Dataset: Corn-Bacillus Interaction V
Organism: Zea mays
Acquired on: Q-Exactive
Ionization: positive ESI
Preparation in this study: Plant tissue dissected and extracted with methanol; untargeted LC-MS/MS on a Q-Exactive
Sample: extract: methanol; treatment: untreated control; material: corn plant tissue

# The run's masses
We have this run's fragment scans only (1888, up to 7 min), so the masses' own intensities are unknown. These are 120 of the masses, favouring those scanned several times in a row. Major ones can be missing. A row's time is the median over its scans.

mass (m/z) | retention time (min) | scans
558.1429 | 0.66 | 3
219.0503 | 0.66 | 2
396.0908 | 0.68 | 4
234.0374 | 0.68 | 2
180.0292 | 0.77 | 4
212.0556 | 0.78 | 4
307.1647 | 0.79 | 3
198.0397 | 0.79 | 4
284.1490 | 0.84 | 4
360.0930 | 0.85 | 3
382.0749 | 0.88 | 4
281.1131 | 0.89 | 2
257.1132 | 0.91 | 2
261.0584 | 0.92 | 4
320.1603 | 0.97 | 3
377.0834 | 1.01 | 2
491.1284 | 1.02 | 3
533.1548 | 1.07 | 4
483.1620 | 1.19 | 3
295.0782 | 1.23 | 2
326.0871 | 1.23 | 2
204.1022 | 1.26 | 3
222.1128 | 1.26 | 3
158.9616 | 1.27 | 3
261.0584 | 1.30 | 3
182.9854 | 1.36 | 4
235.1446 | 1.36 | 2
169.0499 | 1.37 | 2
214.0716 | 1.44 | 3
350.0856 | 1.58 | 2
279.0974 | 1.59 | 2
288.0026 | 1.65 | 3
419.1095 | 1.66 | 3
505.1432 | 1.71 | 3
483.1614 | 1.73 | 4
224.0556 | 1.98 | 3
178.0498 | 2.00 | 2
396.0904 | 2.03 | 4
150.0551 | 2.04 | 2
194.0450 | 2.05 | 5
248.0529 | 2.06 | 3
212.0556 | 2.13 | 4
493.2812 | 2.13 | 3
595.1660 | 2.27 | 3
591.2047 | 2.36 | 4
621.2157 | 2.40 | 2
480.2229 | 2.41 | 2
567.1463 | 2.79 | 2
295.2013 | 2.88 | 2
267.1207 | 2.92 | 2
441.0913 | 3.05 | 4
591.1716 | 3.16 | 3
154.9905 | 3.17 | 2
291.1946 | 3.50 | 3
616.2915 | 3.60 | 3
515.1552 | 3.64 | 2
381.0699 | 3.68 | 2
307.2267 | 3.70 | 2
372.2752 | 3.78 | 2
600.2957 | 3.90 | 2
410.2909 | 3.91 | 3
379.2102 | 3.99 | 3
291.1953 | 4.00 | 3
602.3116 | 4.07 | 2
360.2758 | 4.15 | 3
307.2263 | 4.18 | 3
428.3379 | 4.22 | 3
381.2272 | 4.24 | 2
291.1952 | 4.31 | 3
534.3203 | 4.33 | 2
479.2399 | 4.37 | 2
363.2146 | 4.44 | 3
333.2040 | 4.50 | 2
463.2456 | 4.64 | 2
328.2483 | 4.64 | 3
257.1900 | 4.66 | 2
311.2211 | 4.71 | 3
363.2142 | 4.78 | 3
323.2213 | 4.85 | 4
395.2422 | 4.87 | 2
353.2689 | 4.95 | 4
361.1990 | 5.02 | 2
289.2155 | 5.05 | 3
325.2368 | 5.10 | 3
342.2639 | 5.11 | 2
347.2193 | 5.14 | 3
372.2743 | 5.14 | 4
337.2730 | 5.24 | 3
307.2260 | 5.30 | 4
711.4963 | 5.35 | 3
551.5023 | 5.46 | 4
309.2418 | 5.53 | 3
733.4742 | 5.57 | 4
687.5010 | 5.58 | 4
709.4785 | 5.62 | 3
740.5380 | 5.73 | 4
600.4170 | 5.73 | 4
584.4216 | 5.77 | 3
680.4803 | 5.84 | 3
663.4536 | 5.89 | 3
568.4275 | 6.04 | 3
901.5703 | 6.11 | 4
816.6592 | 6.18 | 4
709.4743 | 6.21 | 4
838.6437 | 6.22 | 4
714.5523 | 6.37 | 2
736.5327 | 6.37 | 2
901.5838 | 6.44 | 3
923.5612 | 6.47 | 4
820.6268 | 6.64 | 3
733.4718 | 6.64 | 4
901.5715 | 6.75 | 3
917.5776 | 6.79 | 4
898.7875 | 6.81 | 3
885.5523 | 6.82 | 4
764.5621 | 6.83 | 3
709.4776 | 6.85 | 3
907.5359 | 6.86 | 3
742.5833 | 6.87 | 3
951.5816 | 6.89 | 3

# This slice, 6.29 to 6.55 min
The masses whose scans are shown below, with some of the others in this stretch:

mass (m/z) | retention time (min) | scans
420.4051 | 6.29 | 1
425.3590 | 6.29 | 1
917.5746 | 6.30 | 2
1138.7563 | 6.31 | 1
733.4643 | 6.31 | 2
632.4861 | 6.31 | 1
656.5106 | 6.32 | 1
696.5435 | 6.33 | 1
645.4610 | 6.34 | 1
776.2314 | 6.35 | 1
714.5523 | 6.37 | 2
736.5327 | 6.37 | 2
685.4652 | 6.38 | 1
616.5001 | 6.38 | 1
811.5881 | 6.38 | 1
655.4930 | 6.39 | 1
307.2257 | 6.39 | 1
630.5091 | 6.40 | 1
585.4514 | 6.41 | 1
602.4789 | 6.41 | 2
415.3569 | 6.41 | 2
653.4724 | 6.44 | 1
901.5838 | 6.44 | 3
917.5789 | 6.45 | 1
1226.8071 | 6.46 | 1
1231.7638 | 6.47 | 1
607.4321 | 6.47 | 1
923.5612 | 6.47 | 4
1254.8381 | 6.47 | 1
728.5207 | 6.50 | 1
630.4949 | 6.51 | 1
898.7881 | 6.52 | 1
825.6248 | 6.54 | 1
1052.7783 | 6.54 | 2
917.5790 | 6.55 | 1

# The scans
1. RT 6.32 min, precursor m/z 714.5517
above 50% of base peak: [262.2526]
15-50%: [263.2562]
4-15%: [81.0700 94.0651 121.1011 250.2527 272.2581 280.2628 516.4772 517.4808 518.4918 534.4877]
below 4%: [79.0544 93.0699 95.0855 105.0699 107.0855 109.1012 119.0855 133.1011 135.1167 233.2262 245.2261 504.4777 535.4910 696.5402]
A weak lead: HexCer 34:2;O3, C40H75NO9, [M+H]+. Confidence 0.52.
Peaks:
81.0700 C6H9+
94.0651 C6H8N+
121.1011 C9H13+
250.2527 C17H32N+
262.2526 C18H32N+
272.2581 C16H34NO2+
280.2628 C18H34NO+
516.4772 C34H62NO2+
518.4918 C34H64NO2+
534.4877 C34H64NO3+

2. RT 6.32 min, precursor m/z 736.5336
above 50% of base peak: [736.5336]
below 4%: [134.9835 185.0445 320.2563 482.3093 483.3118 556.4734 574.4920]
Appears at about the same time as scan 1, and the two masses fit one molecule, C40H75NO9, as [M+H]+ there and [M+Na]+ here. The ion is then C40H75NNaO9+.
Peaks:
185.0445 C8H9O5+
556.4734 C34H63NNaO3+
736.5336 precursor

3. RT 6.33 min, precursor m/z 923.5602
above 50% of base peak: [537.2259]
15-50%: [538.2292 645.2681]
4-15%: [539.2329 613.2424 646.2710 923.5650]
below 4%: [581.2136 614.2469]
Ion formula probably C56H76N4NaO6+. This ion alone may not settle the call. Confidence 0.58.
Peaks:
613.2424 C35H34N4NaO5+
923.5650 precursor

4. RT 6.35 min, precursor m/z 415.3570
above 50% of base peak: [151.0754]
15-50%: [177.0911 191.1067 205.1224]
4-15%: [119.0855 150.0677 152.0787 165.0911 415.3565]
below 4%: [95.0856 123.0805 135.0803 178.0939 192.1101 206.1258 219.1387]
Ion formula probably C28H47O2+. Confidence 0.87.
Peaks:
119.0855 C9H11+
151.0754 C9H11O2+
165.0911 C10H13O2+
177.0911 C11H13O2+
191.1067 C12H15O2+
205.1224 C13H17O2+
415.3565 precursor
Candidates for C28H46O2 [M+H]+, with the chance of each:
CC(C)=CCCC(C)CCCC(C)CCCC1(C)CCc2cc(O)c(C)c(C)c2O1, p=28%
CC(C)=CCCC(C)CCCC(C)CCCC1(C)CCc2c(C)c(O)cc(C)c2O1, p=13%
other, p=59%

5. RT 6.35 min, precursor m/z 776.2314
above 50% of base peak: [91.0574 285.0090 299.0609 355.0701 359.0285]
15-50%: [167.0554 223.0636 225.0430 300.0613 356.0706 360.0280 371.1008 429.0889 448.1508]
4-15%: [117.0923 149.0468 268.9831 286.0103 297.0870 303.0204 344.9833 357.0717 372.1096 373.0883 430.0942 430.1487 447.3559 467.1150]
Likely siloxane background ion. Confidence 0.95.

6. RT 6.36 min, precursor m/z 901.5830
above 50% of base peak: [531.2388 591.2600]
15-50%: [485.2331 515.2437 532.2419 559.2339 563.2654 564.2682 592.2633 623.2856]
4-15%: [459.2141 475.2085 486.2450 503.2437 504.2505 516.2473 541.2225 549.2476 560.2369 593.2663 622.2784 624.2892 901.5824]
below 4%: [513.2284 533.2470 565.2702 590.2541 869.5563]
Ion C56H77N4O6+, likely [M+H]+ of C56H76N4O6; structure open. Confidence 0.74.
Peaks:
486.2450 C34H32NO2+
531.2388 C33H31N4O3+
549.2476 C33H33N4O4+
559.2339 C34H31N4O4+
563.2654 C34H35N4O4+
591.2600 C35H35N4O5+
623.2856 C36H39N4O6+
901.5824 precursor
Candidates for C56H76N4O6 [M+H]+, with the chance of each:
C=CC1=C(C)C2=NC1=CC1=NC(=CC3=C(C)C4=C(O)C(OC)(C(=O)OC)C(=C5NC(=C2)C(C)C5CCC(=O)OCC=C(C)CCCC(C)CCCC(C)CCCC(C)C)C4=N3)C(CC)=C1C, p=19%
other, p=81%

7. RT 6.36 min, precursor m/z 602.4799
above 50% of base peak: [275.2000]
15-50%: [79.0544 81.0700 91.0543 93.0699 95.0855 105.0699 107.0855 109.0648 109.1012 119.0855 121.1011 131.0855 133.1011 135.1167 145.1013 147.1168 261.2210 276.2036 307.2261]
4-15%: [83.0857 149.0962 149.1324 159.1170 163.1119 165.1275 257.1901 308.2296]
Ion formula probably C37H64NO5+. This ion alone may not settle the call. Confidence 0.62.
Peaks:
79.0544 C6H7+
81.0700 C6H9+
83.0857 C6H11+
91.0543 C7H7+
93.0699 C7H9+
95.0855 C7H11+
105.0699 C8H9+
107.0855 C8H11+
109.0648 C7H9O+
109.1012 C8H13+
119.0855 C9H11+
121.1011 C9H13+
131.0855 C10H11+
133.1011 C10H13+
135.1167 C10H15+
145.1013 C11H13+
147.1168 C11H15+
149.0962 C10H13O+
149.1324 C11H17+
159.1170 C12H15+
163.1119 C11H15O+
165.1275 C11H17O+
257.1901 C18H25O+
261.2210 C18H29O+
275.2000 C18H27O2+
307.2261 C19H31O3+

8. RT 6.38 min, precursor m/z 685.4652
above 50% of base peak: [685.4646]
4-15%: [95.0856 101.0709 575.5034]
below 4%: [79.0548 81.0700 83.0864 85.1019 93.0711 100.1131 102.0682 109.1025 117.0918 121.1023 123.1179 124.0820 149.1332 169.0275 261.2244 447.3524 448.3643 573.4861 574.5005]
Ion formula probably C41H65O8+. This ion alone may not settle the call.

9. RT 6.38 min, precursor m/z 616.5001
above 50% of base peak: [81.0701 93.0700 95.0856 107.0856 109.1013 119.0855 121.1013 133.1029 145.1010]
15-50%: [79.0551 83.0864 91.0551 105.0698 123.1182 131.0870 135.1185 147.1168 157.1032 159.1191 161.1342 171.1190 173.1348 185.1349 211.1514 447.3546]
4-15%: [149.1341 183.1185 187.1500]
Ion formula probably C39H67O5+.

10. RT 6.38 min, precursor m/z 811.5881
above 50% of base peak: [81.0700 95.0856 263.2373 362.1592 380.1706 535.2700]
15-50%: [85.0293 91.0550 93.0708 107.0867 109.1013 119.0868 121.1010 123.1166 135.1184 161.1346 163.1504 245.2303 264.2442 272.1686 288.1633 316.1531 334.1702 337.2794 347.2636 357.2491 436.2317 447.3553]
Fragments with one fitting formula: 123.1166 C9H15+, 121.1010 C9H13+, 109.1013 C8H13+, 107.0867 C8H11+, 95.0856 C7H11+, 93.0708 C7H9+, 91.0550 C7H7+, 85.0293 C4H5O2+, 81.0700 C6H9+. Possible markers: 91.0550 (benzyl or tropylium).

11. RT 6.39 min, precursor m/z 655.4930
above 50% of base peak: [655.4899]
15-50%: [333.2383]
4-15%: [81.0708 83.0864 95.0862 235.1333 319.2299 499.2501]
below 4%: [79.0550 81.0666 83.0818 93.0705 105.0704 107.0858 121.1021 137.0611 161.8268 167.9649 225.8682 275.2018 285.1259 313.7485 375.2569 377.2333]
Ion C39H68NaO6+, likely [M+Na]+ of C39H68O6; structure open. This scan alone may not settle the call. Confidence 0.78.
Peaks:
79.0550 C6H7+
81.0708 C6H9+
83.0864 C6H11+
93.0705 C7H9+
95.0862 C7H11+
105.0704 C8H9+
107.0858 C8H11+
121.1021 C9H13+
235.1333 C14H19O3+
275.2018 C18H27O2+
333.2383 C19H34NaO3+
377.2333 C22H33O5+
655.4899 precursor

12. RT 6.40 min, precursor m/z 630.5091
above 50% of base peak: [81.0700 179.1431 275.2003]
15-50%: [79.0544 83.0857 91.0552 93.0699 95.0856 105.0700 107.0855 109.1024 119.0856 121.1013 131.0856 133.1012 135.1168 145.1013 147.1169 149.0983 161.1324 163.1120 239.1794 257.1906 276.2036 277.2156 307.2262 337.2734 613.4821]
Ion C39H68NO5+, likely [M+NH4]+ of C39H64O5; structure open. Confidence 0.76.
Peaks:
79.0544 C6H7+
81.0700 C6H9+
83.0857 C6H11+
91.0552 C7H7+
93.0699 C7H9+
95.0856 C7H11+
105.0700 C8H9+
107.0855 C8H11+
109.1024 C8H13+
119.0856 C9H11+
121.1013 C9H13+
131.0856 C10H11+
133.1012 C10H13+
135.1168 C10H15+
145.1013 C11H13+
147.1169 C11H15+
161.1324 C12H17+
163.1120 C11H15O+
179.1431 C12H19O+
239.1794 C18H23+
257.1906 C18H25O+
275.2003 C18H27O2+
277.2156 C18H29O2+
307.2262 C19H31O3+
337.2734 C21H37O3+
613.4821 C39H65O5+ (loss of NH3)

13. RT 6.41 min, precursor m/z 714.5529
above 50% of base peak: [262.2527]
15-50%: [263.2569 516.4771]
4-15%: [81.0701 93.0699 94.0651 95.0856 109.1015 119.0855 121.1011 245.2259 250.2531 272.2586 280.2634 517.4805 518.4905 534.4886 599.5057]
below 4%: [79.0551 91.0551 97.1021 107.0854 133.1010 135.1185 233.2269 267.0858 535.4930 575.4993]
A weak lead: HexCer 34:2;O3, C40H75NO9, [M+H]+. Confidence 0.50.
Peaks:
81.0701 C6H9+
93.0699 C7H9+
94.0651 C6H8N+
95.0856 C7H11+
109.1015 C8H13+
119.0855 C9H11+
121.1011 C9H13+
245.2259 C18H29+
250.2531 C17H32N+
262.2527 C18H32N+
272.2586 C16H34NO2+
280.2634 C18H34NO+
516.4771 C34H62NO2+
518.4905 C34H64NO2+
534.4886 C34H64NO3+
599.5057 C39H67O4+

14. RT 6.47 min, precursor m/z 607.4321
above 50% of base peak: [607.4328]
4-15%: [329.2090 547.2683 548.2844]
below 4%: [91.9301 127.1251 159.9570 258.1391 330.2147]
Ion formula probably C37H60NaO5+. This ion alone may not settle the call.

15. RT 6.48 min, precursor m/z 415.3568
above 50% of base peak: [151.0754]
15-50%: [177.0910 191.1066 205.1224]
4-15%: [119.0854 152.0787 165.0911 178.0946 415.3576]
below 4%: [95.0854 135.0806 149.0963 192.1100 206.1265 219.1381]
Ion formula probably C28H47O2+. Confidence 0.87.
Peaks:
119.0854 C9H11+
151.0754 C9H11O2+
165.0911 C10H13O2+
177.0910 C11H13O2+
191.1066 C12H15O2+
205.1224 C13H17O2+
415.3576 precursor
Candidates for C28H46O2 [M+H]+, with the chance of each:
CC(C)=CCCC(C)CCCC(C)CCCC1(C)CCc2cc(O)c(C)c(C)c2O1, p=28%
CC(C)=CCCC(C)CCCC(C)CCCC1(C)CCc2c(C)c(O)cc(C)c2O1, p=13%
other, p=59%

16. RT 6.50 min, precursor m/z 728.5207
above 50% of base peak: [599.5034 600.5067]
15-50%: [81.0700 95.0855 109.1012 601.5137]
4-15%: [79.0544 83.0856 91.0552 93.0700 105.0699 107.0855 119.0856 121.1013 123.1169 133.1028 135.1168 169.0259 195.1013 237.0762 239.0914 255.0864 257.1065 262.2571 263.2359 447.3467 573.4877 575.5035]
Likely CCCCCC=CCC=CCCCCCCCC(=O)OCC(COP(=O)(O)OC)OC(=O)CCCCCCCC=CCC=CCCCCC or a close isomer (C40H71O8P, [M+NH4]+). Confidence 0.71.
Peaks:
79.0544 C6H7+
81.0700 C6H9+
83.0856 C6H11+
91.0552 C7H7+
93.0700 C7H9+
95.0855 C7H11+
105.0699 C8H9+
107.0855 C8H11+
109.1012 C8H13+
119.0856 C9H11+
121.1013 C9H13+
123.1169 C9H15+
135.1168 C10H15+
169.0259 C4H10O5P+
195.1013 C11H15O3+
237.0762 C12H13O5+
239.0914 C12H15O5+
263.2359 C18H31O+
447.3467 C28H47O4+
573.4877 C37H65O4+
575.5035 C37H67O4+
599.5034 C39H67O4+

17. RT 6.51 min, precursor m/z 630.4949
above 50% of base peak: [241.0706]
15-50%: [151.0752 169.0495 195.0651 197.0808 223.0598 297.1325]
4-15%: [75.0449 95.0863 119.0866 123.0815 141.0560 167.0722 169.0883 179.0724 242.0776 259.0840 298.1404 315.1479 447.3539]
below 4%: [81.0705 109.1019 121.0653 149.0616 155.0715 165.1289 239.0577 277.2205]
Ion C35H68NO8+, likely [M+NH4]+ of C35H64O8; structure open. Confidence 0.80.
Peaks:
75.0449 C3H7O2+
95.0863 C7H11+
119.0866 C9H11+
123.0815 C8H11O+
151.0752 C9H11O2+
169.0495 C8H9O4+
169.0883 C12H11N+•
179.0724 C13H9N+•
195.0651 C10H11O4+
197.0808 C10H13O4+
223.0598 C11H11O5+
241.0706 C11H13O6+
242.0776 C11H14O6+•
297.1325 C15H21O6+

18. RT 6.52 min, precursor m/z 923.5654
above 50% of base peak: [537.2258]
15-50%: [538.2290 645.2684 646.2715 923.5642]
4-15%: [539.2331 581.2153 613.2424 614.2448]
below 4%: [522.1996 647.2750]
Appears at about the same time as scan 6, and the two masses fit one molecule, C56H76N4O6, as [M+H]+ there and [M+Na]+ here. So this ion is probably C56H76N4NaO6+.
Peaks:
581.2153 C34H30N4NaO4+
613.2424 C35H34N4NaO5+
923.5642 precursor

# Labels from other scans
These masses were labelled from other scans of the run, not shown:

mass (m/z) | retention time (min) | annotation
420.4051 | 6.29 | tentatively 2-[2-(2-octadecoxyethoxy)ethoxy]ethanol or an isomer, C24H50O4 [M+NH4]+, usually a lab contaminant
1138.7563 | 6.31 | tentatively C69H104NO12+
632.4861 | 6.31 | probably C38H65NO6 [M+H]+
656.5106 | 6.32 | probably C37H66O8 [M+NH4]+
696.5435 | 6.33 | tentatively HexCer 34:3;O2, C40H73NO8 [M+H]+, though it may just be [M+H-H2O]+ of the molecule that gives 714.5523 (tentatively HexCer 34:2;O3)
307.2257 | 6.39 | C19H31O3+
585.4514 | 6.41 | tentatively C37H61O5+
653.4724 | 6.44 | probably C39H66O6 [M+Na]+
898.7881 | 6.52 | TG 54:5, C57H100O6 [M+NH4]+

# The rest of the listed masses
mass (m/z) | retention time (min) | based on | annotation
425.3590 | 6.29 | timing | probably [M+Na]+ of the molecule that gives 420.4051 (tentatively 2-[2-(2-octadecoxyethoxy)ethoxy]ethanol or an isomer), usually a lab contaminant
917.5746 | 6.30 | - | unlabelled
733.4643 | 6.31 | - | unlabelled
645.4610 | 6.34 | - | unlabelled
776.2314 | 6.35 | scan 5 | probably a siloxane background ion
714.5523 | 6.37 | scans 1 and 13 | tentatively HexCer 34:2;O3, C40H75NO9 [M+H]+
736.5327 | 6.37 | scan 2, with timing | probably [M+Na]+ of the molecule that gives 714.5523 (tentatively HexCer 34:2;O3)
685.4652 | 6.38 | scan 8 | tentatively C41H65O8+
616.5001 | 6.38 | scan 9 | perhaps an isotope peak of C39H67O5+
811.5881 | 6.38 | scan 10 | unlabelled
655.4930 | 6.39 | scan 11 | probably C39H68O6 [M+Na]+
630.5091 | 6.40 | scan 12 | probably C39H64O5 [M+NH4]+
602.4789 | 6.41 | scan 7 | tentatively C37H64NO5+
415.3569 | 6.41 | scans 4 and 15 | tentatively C28H47O2+
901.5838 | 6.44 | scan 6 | probably C56H76N4O6 [M+H]+
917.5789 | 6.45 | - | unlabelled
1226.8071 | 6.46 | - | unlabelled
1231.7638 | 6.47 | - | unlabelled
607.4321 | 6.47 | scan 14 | tentatively C37H60NaO5+
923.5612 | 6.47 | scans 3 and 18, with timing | probably [M+Na]+ of the molecule that gives 901.5838 (C56H76N4O6)
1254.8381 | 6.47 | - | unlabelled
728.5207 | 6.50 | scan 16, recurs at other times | likely CCCCCC=CCC=CCCCCCCCC(=O)OCC(COP(=O)(O)OC)OC(=O)CCCCCCCC=CCC=CCCCCC or an isomer, C40H71O8P [M+NH4]+ (perhaps background, or a peak's tail)
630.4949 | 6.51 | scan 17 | probably C35H64O8 [M+NH4]+
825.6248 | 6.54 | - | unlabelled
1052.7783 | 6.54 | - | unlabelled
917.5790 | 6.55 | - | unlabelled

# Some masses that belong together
- At 6.29 min, 2 masses probably come from one molecule, tentatively 2-[2-(2-octadecoxyethoxy)ethoxy]ethanol or an isomer (C24H50O4), usually a lab contaminant: 420.4051 [M+NH4]+ and 425.3590 [M+Na]+.
- At 6.37 min, 2 masses probably come from one molecule, tentatively HexCer 34:2;O3 (C40H75NO9): 714.5523 [M+H]+ and 736.5327 [M+Na]+.
- At 6.44 min, 2 masses probably come from one molecule, C56H76N4O6: 901.5838 [M+H]+ and 923.5612 [M+Na]+.